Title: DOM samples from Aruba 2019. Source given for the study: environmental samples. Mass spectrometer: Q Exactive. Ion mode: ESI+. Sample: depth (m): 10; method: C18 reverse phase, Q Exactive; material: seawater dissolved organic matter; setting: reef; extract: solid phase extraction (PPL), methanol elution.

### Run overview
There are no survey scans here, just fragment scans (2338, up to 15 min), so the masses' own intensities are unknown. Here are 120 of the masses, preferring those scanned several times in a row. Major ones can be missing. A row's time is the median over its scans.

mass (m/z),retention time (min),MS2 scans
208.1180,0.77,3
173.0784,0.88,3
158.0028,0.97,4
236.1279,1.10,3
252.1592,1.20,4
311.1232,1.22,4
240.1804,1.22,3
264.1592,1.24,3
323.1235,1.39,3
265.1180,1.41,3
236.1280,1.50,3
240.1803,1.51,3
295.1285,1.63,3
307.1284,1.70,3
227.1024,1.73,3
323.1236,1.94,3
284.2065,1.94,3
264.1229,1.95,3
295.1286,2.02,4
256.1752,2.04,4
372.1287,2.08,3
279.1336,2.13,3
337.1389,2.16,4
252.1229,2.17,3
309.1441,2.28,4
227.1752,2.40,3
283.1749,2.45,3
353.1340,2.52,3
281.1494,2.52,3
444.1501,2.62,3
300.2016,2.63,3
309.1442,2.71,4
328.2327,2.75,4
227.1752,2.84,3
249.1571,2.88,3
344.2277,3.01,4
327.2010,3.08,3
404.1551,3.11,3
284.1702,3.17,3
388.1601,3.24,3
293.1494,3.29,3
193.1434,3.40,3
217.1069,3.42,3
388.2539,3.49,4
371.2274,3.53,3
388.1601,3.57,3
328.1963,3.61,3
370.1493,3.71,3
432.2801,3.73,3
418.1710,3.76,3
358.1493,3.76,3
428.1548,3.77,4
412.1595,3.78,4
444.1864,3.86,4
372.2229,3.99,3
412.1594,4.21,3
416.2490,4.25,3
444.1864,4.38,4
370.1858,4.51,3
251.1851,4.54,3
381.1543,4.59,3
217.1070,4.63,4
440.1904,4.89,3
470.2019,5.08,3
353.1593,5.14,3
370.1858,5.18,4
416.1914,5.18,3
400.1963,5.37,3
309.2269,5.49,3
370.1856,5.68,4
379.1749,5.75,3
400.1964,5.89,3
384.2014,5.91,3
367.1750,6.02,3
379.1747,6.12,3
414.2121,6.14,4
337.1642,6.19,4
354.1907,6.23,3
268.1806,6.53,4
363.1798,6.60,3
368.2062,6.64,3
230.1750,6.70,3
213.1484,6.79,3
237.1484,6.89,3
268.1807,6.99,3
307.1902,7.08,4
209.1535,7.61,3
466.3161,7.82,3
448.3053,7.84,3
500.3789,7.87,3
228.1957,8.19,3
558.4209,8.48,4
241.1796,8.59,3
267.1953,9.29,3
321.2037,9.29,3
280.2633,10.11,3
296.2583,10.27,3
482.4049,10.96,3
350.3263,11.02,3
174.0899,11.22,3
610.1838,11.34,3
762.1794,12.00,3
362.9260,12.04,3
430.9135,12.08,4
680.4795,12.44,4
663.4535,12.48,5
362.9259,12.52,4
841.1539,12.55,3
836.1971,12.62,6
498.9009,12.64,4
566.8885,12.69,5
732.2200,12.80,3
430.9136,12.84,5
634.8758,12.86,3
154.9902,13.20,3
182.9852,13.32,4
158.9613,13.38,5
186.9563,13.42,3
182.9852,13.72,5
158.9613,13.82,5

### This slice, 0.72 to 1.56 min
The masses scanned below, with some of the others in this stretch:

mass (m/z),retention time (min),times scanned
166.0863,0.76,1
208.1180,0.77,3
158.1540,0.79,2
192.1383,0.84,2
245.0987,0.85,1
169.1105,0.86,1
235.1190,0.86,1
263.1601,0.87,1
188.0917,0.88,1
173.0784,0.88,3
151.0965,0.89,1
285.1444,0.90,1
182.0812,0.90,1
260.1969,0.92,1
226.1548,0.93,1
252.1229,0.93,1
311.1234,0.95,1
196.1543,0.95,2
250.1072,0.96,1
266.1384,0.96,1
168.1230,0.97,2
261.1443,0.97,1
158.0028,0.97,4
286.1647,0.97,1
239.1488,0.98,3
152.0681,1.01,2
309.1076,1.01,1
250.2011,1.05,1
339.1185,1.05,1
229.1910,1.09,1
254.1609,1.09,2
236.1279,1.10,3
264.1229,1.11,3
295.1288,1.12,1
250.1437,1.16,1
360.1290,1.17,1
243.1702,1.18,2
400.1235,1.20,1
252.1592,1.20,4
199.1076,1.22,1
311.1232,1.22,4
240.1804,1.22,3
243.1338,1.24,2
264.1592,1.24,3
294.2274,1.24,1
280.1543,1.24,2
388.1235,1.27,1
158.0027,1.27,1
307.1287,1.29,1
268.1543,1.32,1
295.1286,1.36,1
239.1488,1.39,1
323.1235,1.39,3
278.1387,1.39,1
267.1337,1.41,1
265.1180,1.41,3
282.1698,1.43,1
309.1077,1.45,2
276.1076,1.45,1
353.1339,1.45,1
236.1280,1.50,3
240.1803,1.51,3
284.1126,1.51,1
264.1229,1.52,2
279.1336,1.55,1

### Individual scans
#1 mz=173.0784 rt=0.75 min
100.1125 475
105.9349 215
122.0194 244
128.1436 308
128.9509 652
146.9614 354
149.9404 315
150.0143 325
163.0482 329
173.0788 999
Ion formula probably C6H14NaO4+. This scan alone may not settle the call. Some main peaks are unassigned, so the spectrum may be mixed.

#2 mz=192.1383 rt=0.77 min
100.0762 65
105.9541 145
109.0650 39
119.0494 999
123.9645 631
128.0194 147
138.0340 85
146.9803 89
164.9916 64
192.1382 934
Composition C12H18NO+; not identified further. Estimated probability 1.00. Likely class: Benzene and substituted derivatives.
Peak formulas, by exact mass:
100.0762 = C5H10NO+ (loss of C7H8)
119.0494 = C8H7O+ (loss of C4H11N)
192.1382 = precursor

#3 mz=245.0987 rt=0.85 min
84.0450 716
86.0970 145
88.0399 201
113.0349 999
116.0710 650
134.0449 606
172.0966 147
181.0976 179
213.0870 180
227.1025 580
Small ions: 172.0966 C8H14NO3+. No confident formula. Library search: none.

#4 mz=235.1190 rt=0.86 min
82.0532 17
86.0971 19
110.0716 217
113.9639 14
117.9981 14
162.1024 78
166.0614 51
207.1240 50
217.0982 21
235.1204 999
Likely Cyclo(his-pro), O=C1C(Cc2cnc[nH]2)N=C(O)C2CCCN12 (C11H14N4O2, [M+H]+). Estimated probability 0.77. Likely class: Carboxylic acids and derivatives. This scan alone may not settle the call.
Peak formulas, by exact mass:
86.0971 = C5H12N+
110.0716 = C5H8N3+ histidine immonium
162.1024 = C9H12N3+ (loss of C2H3NO2)
166.0614 = C7H8N3O2+ (loss of C4H7N)
207.1240 = C10H15N4O+ (loss of CO)
235.1204 = precursor
Chance of each structure:
Cyclo(his-pro), O=C1C(Cc2cnc[nH]2)N=C(O)C2CCCN12 as [M+H]+ (0.77)
Pro-His, O=C(O)C(Cc1cnc[nH]1)NC(=O)C1CCCN1 as [M+H-H2O]+ (0.04)
none of these (0.19)

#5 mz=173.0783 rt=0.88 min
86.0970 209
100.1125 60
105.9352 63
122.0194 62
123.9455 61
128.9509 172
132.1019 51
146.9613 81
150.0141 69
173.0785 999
No confident formula. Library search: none.

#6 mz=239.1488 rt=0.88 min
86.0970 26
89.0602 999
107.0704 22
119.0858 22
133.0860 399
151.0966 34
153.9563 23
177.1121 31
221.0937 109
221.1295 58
Likely pentaethylene glycol, OCCOCCOCCOCCOCCO (C10H22O6, [M+H]+). Estimated probability 0.82. Likely class: Organooxygen compounds.
Peak formulas, by exact mass:
89.0602 = C4H9O2+ from *CCOCCO
133.0860 = C6H13O3+ from *CCOCCOCCO
Chance of each structure for C10H22O6 [M+H]+:
pentaethylene glycol, OCCOCCOCCOCCOCCO (0.82)
none of these (0.18)

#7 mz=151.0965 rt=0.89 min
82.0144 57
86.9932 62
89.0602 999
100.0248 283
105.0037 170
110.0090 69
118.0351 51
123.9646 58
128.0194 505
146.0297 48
Likely Triethylene glycol, OCCOCCOCCO (C6H14O4, [M+H]+). Estimated probability 0.80. Likely class: Organooxygen compounds.
Peak formulas, by exact mass:
89.0602 = C4H9O2+ from *CCOCCO
Chance of each structure for C6H14O4 [M+H]+:
Triethylene glycol, OCCOCCOCCO (0.80)
none of these (0.20)

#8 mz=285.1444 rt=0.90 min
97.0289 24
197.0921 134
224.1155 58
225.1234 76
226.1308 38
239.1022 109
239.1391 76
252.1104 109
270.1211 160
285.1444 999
Likely Palythene, CC=CNC1=C(OC)C(=NCC(=O)O)CC(O)(CO)C1 (C13H20N2O5, [M+H]+). Estimated probability 0.75. Likely class: Carboxylic acids and derivatives.
Peak formulas, by exact mass:
97.0289 = C5H5O2+
197.0921 = C9H13N2O3+ (loss of C4H8O2)
224.1155 = C11H16N2O3+•
225.1234 = C11H17N2O3+ from *N=C1CC(O)(CO)CC(NC=CC)=C1OC
226.1308 = C11H18N2O3+•
239.1022 = C11H15N2O4+ (loss of C2H6O)
239.1391 = C12H19N2O3+ (loss of CH2O2)
252.1104 = C12H16N2O4+•
270.1211 = C12H18N2O5+•
285.1444 = precursor
Chance of each structure for C13H20N2O5 [M+H]+:
Palythene, CC=CNC1=C(OC)C(=NCC(=O)O)CC(O)(CO)C1 (0.75)
none of these (0.25)

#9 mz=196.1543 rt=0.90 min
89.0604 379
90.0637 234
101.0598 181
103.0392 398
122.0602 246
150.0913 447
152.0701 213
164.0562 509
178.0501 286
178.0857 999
Ion formula probably C8H22NO4+. This spectrum alone may not be enough to confirm it.

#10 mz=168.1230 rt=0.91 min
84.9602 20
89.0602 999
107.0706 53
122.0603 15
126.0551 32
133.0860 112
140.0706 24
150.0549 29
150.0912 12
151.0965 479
Appears at about the same time as scan 7, and the two masses fit one molecule, C6H14O4, as [M+H]+ there and [M+NH4]+ here. Likely Triethylene glycol, OCCOCCOCCO (C6H14O4, [M+NH4]+). Estimated probability 0.81. Likely class: Organooxygen compounds.
Peak formulas, by exact mass:
89.0602 = C4H9O2+ from *CCOCCO
107.0706 = C4H11O3+ from *OCCOCCO
133.0860 = C6H13O3+ (loss of H2O + NH3)
151.0965 = C6H15O4+ (loss of NH3)
Chance of each structure for C6H14O4 [M+NH4]+:
Triethylene glycol, OCCOCCOCCO (0.81)
none of these (0.19)

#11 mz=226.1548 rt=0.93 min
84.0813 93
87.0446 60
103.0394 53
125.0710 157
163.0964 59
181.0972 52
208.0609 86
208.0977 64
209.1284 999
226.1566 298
Composition C11H20N3O2+; not identified further. Estimated probability 0.91.
Peak formulas, by exact mass:
84.0813 = C5H10N+
87.0446 = C4H7O2+
125.0710 = C6H9N2O+
181.0972 = C9H13N2O2+ (loss of C2H7N)
209.1284 = C11H17N2O2+ (loss of NH3)
226.1566 = precursor

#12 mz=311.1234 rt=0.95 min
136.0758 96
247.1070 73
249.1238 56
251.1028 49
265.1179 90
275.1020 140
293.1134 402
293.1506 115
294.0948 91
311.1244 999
Ion C14H19N2O6+, likely [M+H]+ of C14H18N2O6; structure open. Estimated probability 0.86.
Peak formulas, by exact mass:
136.0758 = C8H10NO+
247.1070 = C13H15N2O3+ (loss of CH2O2 + H2O)
249.1238 = C13H17N2O3+ (loss of CH2O3)
251.1028 = C12H15N2O4+ (loss of C2H4O2)
265.1179 = C13H17N2O4+ (loss of CH2O2)
275.1020 = C14H15N2O4+ (loss of 2 H2O)
293.1134 = C14H17N2O5+ (loss of H2O)
311.1244 = precursor

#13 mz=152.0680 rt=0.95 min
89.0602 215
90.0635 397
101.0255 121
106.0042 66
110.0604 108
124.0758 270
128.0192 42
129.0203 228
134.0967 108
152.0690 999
Small ions: 110.0604 C6H8NO+, 89.0602 C4H9O2+. No confident formula. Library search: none.

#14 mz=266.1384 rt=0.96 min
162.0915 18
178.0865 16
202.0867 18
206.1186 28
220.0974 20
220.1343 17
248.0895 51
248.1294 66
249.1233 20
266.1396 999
Composition C14H20NO4+; not identified further. Estimated probability 0.99.
Peak formulas, by exact mass:
162.0915 = C10H12NO+
178.0865 = C10H12NO2+ (loss of C4H8O2)
202.0867 = C12H12NO2+
206.1186 = C12H16NO2+ (loss of C2H4O2)
220.0974 = C12H14NO3+ (loss of C2H6O)
220.1343 = C13H18NO2+ (loss of CH2O2)
248.1294 = C14H18NO3+ (loss of H2O)
266.1396 = precursor

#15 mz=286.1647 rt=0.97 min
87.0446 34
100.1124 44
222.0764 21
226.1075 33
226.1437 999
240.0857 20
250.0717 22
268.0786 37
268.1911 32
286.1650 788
Composition C14H24NO5+; not identified further. Estimated probability 0.99.
Peak formulas, by exact mass:
100.1124 = C6H14N+
226.1437 = C12H20NO3+ (loss of C2H4O2)
286.1650 = precursor

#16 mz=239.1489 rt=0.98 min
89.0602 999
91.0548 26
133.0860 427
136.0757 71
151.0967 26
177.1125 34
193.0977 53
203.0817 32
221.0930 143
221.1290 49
Formula candidates: C10H23O6+, score 0.78. If right, neutral C10H22O6, [M+H]+. Under C10H23O6+: fragments: 133.0860 C6H13O3+, 89.0602 C4H9O2+. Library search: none.

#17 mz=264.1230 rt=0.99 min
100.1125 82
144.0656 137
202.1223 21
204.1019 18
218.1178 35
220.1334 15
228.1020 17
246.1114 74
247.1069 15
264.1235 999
Composition C14H18NO4+; not identified further. Estimated probability 0.99.
Peak formulas, by exact mass:
100.1125 = C6H14N+
144.0656 = C6H10NO3+
202.1223 = C13H16NO+ (loss of CH2O3)
204.1019 = C12H14NO2+ (loss of C2H4O2)
218.1178 = C13H16NO2+ (loss of CH2O2)
220.1334 = C13H18NO2+ (loss of CO2)
228.1020 = C14H14NO2+ (loss of 2 H2O)
264.1235 = precursor

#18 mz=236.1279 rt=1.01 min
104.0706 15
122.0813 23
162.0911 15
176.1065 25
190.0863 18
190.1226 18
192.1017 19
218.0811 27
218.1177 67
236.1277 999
Composition C13H18NO3+; not identified further. Estimated probability 1.00.
Peak formulas, by exact mass:
104.0706 = C4H10NO2+
122.0813 = C4H12NO3+
162.0911 = C10H12NO+ (loss of C3H6O2)
176.1065 = C11H14NO+ (loss of C2H4O2)
190.0863 = C11H12NO2+ (loss of C2H6O)
190.1226 = C12H16NO+ (loss of CH2O2)
192.1017 = C11H14NO2+ (loss of C2H4O)
218.1177 = C13H16NO2+ (loss of H2O)
236.1277 = precursor

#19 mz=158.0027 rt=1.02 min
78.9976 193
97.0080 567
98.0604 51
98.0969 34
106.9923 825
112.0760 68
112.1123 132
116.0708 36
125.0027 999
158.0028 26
No confident formula. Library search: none.

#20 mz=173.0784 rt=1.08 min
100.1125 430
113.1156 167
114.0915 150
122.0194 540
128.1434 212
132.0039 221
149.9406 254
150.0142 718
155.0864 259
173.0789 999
Elutes with scan 7, and the two masses fit one molecule, C6H14O4, as [M+H]+ there and [M+Na]+ here. That would make the ion C6H14NaO4+.

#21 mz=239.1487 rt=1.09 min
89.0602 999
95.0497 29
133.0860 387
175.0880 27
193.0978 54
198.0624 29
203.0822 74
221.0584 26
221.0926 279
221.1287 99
Formula candidates: C10H23O6+, score 0.66. If right, neutral C10H22O6, [M+H]+. Under C10H23O6+: peaks explained: 133.0860 C6H13O3+, 89.0602 C4H9O2+. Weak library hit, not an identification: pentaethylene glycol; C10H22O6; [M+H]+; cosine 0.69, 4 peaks.

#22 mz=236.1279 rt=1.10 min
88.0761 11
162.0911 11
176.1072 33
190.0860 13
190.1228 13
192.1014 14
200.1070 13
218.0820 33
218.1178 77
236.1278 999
Ion C13H18NO3+, likely [M+H]+ of C13H17NO3; structure open. Estimated probability 0.85.
Peak formulas, by exact mass:
88.0761 = C4H10NO+
162.0911 = C10H12NO+ (loss of C3H6O2)
176.1072 = C11H14NO+ (loss of C2H4O2)
190.0860 = C11H12NO2+ (loss of C2H6O)
190.1228 = C12H16NO+ (loss of CH2O2)
192.1014 = C11H14NO2+ (loss of C2H4O)
200.1070 = C13H14NO+ (loss of 2 H2O)
218.1178 = C13H16NO2+ (loss of H2O)
236.1278 = precursor

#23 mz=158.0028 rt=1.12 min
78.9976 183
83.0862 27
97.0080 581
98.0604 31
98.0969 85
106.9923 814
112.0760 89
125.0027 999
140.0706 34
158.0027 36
No confident formula. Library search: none.

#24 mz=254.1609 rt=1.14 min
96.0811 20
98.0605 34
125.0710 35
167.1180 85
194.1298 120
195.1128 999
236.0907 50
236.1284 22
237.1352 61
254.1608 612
Tentatively Verpacamide A, NC(N)=NCCCC1NC(=O)C2CCCN2C1=O or a related isomer (C11H19N5O2, [M+H]+). Estimated probability 0.59. Likely class: Carboxylic acids and derivatives.
Peak formulas, by exact mass:
167.1180 = C9H15N2O+ (loss of C2H5N3O)
194.1298 = C10H16N3O+ (loss of CH4N2O)
195.1128 = C10H15N2O2+ (loss of CH5N3)
237.1352 = C11H17N4O2+ (loss of NH3)
254.1608 = precursor

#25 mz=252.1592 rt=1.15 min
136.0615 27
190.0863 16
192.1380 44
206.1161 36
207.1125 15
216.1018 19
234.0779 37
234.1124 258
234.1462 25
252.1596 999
Ion formula probably C14H22NO3+.

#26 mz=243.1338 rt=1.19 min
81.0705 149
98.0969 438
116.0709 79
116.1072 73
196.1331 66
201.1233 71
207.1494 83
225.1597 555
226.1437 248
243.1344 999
Ion formula probably C11H19N2O4+.

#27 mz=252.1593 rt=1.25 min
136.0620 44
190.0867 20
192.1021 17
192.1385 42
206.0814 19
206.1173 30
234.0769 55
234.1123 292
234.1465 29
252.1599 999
Ion formula probably C14H22NO3+.

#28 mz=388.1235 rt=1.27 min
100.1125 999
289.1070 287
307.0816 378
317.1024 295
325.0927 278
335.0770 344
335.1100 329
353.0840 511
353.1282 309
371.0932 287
Composition C16H22NO10+; not identified further. Estimated probability 0.99.
Peak formulas, by exact mass:
307.0816 = C15H15O7+
325.0927 = C15H17O8+ (loss of CH5NO2)
335.0770 = C16H15O8+ (loss of 2 H2O + NH3)

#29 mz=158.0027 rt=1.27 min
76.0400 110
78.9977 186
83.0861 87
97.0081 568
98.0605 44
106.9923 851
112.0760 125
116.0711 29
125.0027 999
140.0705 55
No confident formula. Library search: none.

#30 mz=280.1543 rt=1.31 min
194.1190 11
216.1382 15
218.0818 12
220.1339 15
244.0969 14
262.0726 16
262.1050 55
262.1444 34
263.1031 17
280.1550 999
Ion formula probably C15H22NO4+. Estimated probability 0.84.
Peak formulas, by exact mass:
216.1382 = C14H18NO+ (loss of CH2O2 + H2O)
218.0818 = C12H12NO3+
220.1339 = C13H18NO2+ (loss of C2H4O2)
262.1444 = C15H20NO3+ (loss of H2O)
280.1550 = precursor

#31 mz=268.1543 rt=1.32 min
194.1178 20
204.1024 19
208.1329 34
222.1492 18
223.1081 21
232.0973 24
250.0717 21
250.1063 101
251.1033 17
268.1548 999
Composition C14H22NO4+; not identified further.

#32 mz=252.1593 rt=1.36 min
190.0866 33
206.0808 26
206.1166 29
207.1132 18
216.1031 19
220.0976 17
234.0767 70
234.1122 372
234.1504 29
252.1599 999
Ion formula probably C14H22NO3+.

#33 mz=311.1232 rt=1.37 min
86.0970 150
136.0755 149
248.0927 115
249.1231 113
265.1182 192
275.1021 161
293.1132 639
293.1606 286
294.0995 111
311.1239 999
Ion C14H19N2O6+, likely [M+H]+ of C14H18N2O6; structure open. Estimated probability 0.83.
Peak formulas, by exact mass:
86.0970 = C5H12N+
136.0755 = C8H10NO+
248.0927 = C13H14NO4+ (loss of CH5NO2)
249.1231 = C13H17N2O3+ (loss of CH2O3)
265.1182 = C13H17N2O4+ (loss of CH2O2)
275.1021 = C14H15N2O4+ (loss of 2 H2O)
293.1132 = C14H17N2O5+ (loss of H2O)
311.1239 = precursor

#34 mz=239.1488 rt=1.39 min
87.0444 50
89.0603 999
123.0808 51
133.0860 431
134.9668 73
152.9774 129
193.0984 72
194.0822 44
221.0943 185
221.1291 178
Formula candidates: C10H23O6+, score 0.73. If right, neutral C10H22O6, [M+H]+. Under C10H23O6+: fragment formulas: 133.0860 C6H13O3+, 123.0808 C8H11O+, 89.0603 C4H9O2+, 87.0444 C4H7O2+. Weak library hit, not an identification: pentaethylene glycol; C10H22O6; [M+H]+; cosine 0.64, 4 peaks.

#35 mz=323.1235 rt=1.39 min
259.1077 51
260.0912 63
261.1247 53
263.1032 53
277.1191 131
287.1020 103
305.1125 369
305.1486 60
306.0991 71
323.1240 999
Composition C15H19N2O6+; not identified further. Estimated probability 0.99.
Peak formulas, by exact mass:
259.1077 = C14H15N2O3+ (loss of CH2O2 + H2O)
260.0912 = C14H14NO4+ (loss of CH5NO2)
261.1247 = C14H17N2O3+ (loss of CH2O3)
263.1032 = C13H15N2O4+ (loss of C2H4O2)
277.1191 = C14H17N2O4+ (loss of CH2O2)
287.1020 = C15H15N2O4+ (loss of 2 H2O)
323.1240 = precursor

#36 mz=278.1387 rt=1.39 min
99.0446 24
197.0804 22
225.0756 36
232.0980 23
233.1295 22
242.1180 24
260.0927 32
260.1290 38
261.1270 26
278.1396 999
Composition C15H20NO4+; not identified further. Estimated probability 1.00.
Peak formulas, by exact mass:
99.0446 = C5H7O2+
197.0804 = C10H13O4+ (loss of C5H7N)
232.0980 = C13H14NO3+ (loss of C2H6O)
242.1180 = C15H16NO2+ (loss of 2 H2O)
260.1290 = C15H18NO3+ (loss of H2O)
278.1396 = precursor

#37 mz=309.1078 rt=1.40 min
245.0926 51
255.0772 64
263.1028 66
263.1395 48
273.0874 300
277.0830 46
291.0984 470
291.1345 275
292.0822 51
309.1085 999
Ion C14H17N2O6+, likely [M+H]+ of C14H16N2O6; structure open. Estimated probability 0.86.
Peak formulas, by exact mass:
245.0926 = C13H13N2O3+ (loss of CH2O2 + H2O)
255.0772 = C14H11N2O3+ (loss of 3 H2O)
263.1028 = C13H15N2O4+ (loss of CH2O2)
273.0874 = C14H13N2O4+ (loss of 2 H2O)
277.0830 = C13H13N2O5+ (loss of CH4O)
291.0984 = C14H15N2O5+ (loss of H2O)
292.0822 = C14H14NO6+ (loss of NH3)
309.1085 = precursor

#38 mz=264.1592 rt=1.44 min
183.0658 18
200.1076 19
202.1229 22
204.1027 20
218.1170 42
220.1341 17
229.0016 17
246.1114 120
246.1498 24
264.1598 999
Ion formula probably C15H22NO3+.

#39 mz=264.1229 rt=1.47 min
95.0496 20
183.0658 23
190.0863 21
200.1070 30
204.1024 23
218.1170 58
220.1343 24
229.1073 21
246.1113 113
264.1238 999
Ion C14H18NO4+, likely [M+H]+ of C14H17NO4; structure open. Estimated probability 0.75.
Peak formulas, by exact mass:
95.0496 = C6H7O+
183.0658 = C9H11O4+ (loss of C5H7N)
190.0863 = C11H12NO2+ (loss of C3H6O2)
200.1070 = C13H14NO+ (loss of CH2O2 + H2O)
204.1024 = C12H14NO2+ (loss of C2H4O2)
218.1170 = C13H16NO2+ (loss of CH2O2)
220.1343 = C13H18NO2+ (loss of CO2)
264.1238 = precursor

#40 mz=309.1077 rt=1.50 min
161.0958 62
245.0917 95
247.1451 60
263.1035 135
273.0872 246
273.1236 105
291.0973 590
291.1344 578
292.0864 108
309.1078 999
Composition C14H17N2O6+; not identified further. Estimated probability 1.00.
Peak formulas, by exact mass:
161.0958 = C11H13O+
245.0917 = C13H13N2O3+ (loss of CH2O2 + H2O)
263.1035 = C13H15N2O4+ (loss of CH2O2)
273.0872 = C14H13N2O4+ (loss of 2 H2O)
291.0973 = C14H15N2O5+ (loss of H2O)
309.1078 = precursor

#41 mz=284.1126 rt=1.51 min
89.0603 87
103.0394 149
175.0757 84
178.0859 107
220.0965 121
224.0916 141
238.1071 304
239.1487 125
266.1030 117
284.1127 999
Ion C13H18NO6+, likely [M+H]+ of C13H17NO6; structure open. Estimated probability 0.92.
Peak formulas, by exact mass:
89.0603 = C4H9O2+
103.0394 = C4H7O3+
175.0757 = C11H11O2+
178.0859 = C10H12NO2+
220.0965 = C12H14NO3+ (loss of CH2O2 + H2O)
224.0916 = C11H14NO4+ (loss of C2H4O2)
238.1071 = C12H16NO4+ (loss of CH2O2)
266.1030 = C13H16NO5+ (loss of H2O)
284.1127 = precursor

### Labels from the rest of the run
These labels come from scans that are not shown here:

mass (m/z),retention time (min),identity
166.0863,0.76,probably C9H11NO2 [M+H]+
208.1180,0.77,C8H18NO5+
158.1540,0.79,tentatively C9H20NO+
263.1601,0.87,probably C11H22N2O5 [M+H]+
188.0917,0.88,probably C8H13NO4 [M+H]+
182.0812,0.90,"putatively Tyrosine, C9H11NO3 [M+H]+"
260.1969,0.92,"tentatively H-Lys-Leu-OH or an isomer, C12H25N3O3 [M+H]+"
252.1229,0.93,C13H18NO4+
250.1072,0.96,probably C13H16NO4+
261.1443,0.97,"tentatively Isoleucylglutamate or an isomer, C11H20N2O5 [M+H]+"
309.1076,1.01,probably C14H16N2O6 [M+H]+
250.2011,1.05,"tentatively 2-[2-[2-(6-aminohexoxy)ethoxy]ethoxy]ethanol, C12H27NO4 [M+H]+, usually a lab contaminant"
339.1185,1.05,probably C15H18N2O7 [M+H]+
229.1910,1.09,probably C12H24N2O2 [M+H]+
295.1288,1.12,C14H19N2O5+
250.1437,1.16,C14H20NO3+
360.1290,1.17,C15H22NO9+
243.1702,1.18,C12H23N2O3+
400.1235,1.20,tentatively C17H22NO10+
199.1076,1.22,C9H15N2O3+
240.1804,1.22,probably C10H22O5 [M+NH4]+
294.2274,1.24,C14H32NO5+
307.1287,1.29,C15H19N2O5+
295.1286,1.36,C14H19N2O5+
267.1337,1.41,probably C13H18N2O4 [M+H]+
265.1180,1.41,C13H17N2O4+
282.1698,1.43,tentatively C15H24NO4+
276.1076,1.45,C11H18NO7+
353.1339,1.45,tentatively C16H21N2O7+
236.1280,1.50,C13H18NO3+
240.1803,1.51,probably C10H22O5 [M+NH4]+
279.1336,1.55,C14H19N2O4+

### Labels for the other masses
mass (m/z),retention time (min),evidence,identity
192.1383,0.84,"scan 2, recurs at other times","C12H18NO+ (perhaps background, or a peak's tail)"
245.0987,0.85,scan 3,no label
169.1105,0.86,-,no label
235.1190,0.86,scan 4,"likely Cyclo(his-pro), C11H14N4O2 [M+H]+"
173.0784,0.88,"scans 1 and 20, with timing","probably [M+Na]+ of the molecule that gives 151.0965 (likely Triethylene glycol), usually a lab contaminant"
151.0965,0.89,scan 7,"likely Triethylene glycol, C6H14O4 [M+H]+, usually a lab contaminant"
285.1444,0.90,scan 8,"likely Palythene, C13H20N2O5 [M+H]+"
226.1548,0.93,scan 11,C11H20N3O2+
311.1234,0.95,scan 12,probably C14H18N2O6 [M+H]+
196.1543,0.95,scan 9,tentatively C8H22NO4+
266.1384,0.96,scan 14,C14H20NO4+
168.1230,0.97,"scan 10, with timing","probably [M+NH4]+ of the molecule that gives 151.0965 (likely Triethylene glycol), usually a lab contaminant"
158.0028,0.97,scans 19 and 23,no label
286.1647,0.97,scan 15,C14H24NO5+
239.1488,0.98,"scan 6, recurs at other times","likely pentaethylene glycol, C10H22O6 [M+H]+, usually a lab contaminant (perhaps background, or a peak's tail)"
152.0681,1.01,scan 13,no label
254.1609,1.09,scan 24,"tentatively Verpacamide A or an isomer, C11H19N5O2 [M+H]+"
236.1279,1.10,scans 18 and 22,probably C13H17NO3 [M+H]+
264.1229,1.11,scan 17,C14H18NO4+
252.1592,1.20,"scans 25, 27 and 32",tentatively C14H22NO3+
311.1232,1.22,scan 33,probably C14H18N2O6 [M+H]+
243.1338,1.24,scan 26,tentatively C11H19N2O4+
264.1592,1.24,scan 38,tentatively C15H22NO3+
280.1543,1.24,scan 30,tentatively C15H22NO4+
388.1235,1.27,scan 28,C16H22NO10+
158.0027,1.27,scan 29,no label
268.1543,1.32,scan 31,probably C14H22NO4+
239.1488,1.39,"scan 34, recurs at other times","no label (perhaps background, or a peak's tail)"
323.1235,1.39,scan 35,C15H19N2O6+
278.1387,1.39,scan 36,C15H20NO4+
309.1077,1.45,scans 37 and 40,probably C14H16N2O6 [M+H]+
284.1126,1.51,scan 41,probably C13H17NO6 [M+H]+
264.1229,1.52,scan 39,probably C14H17NO4 [M+H]+

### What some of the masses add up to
- At 0.89 min, 3 masses probably come from one molecule, likely Triethylene glycol (C6H14O4), usually a lab contaminant: 151.0965 [M+H]+, 173.0784 [M+Na]+ and 168.1230 [M+NH4]+.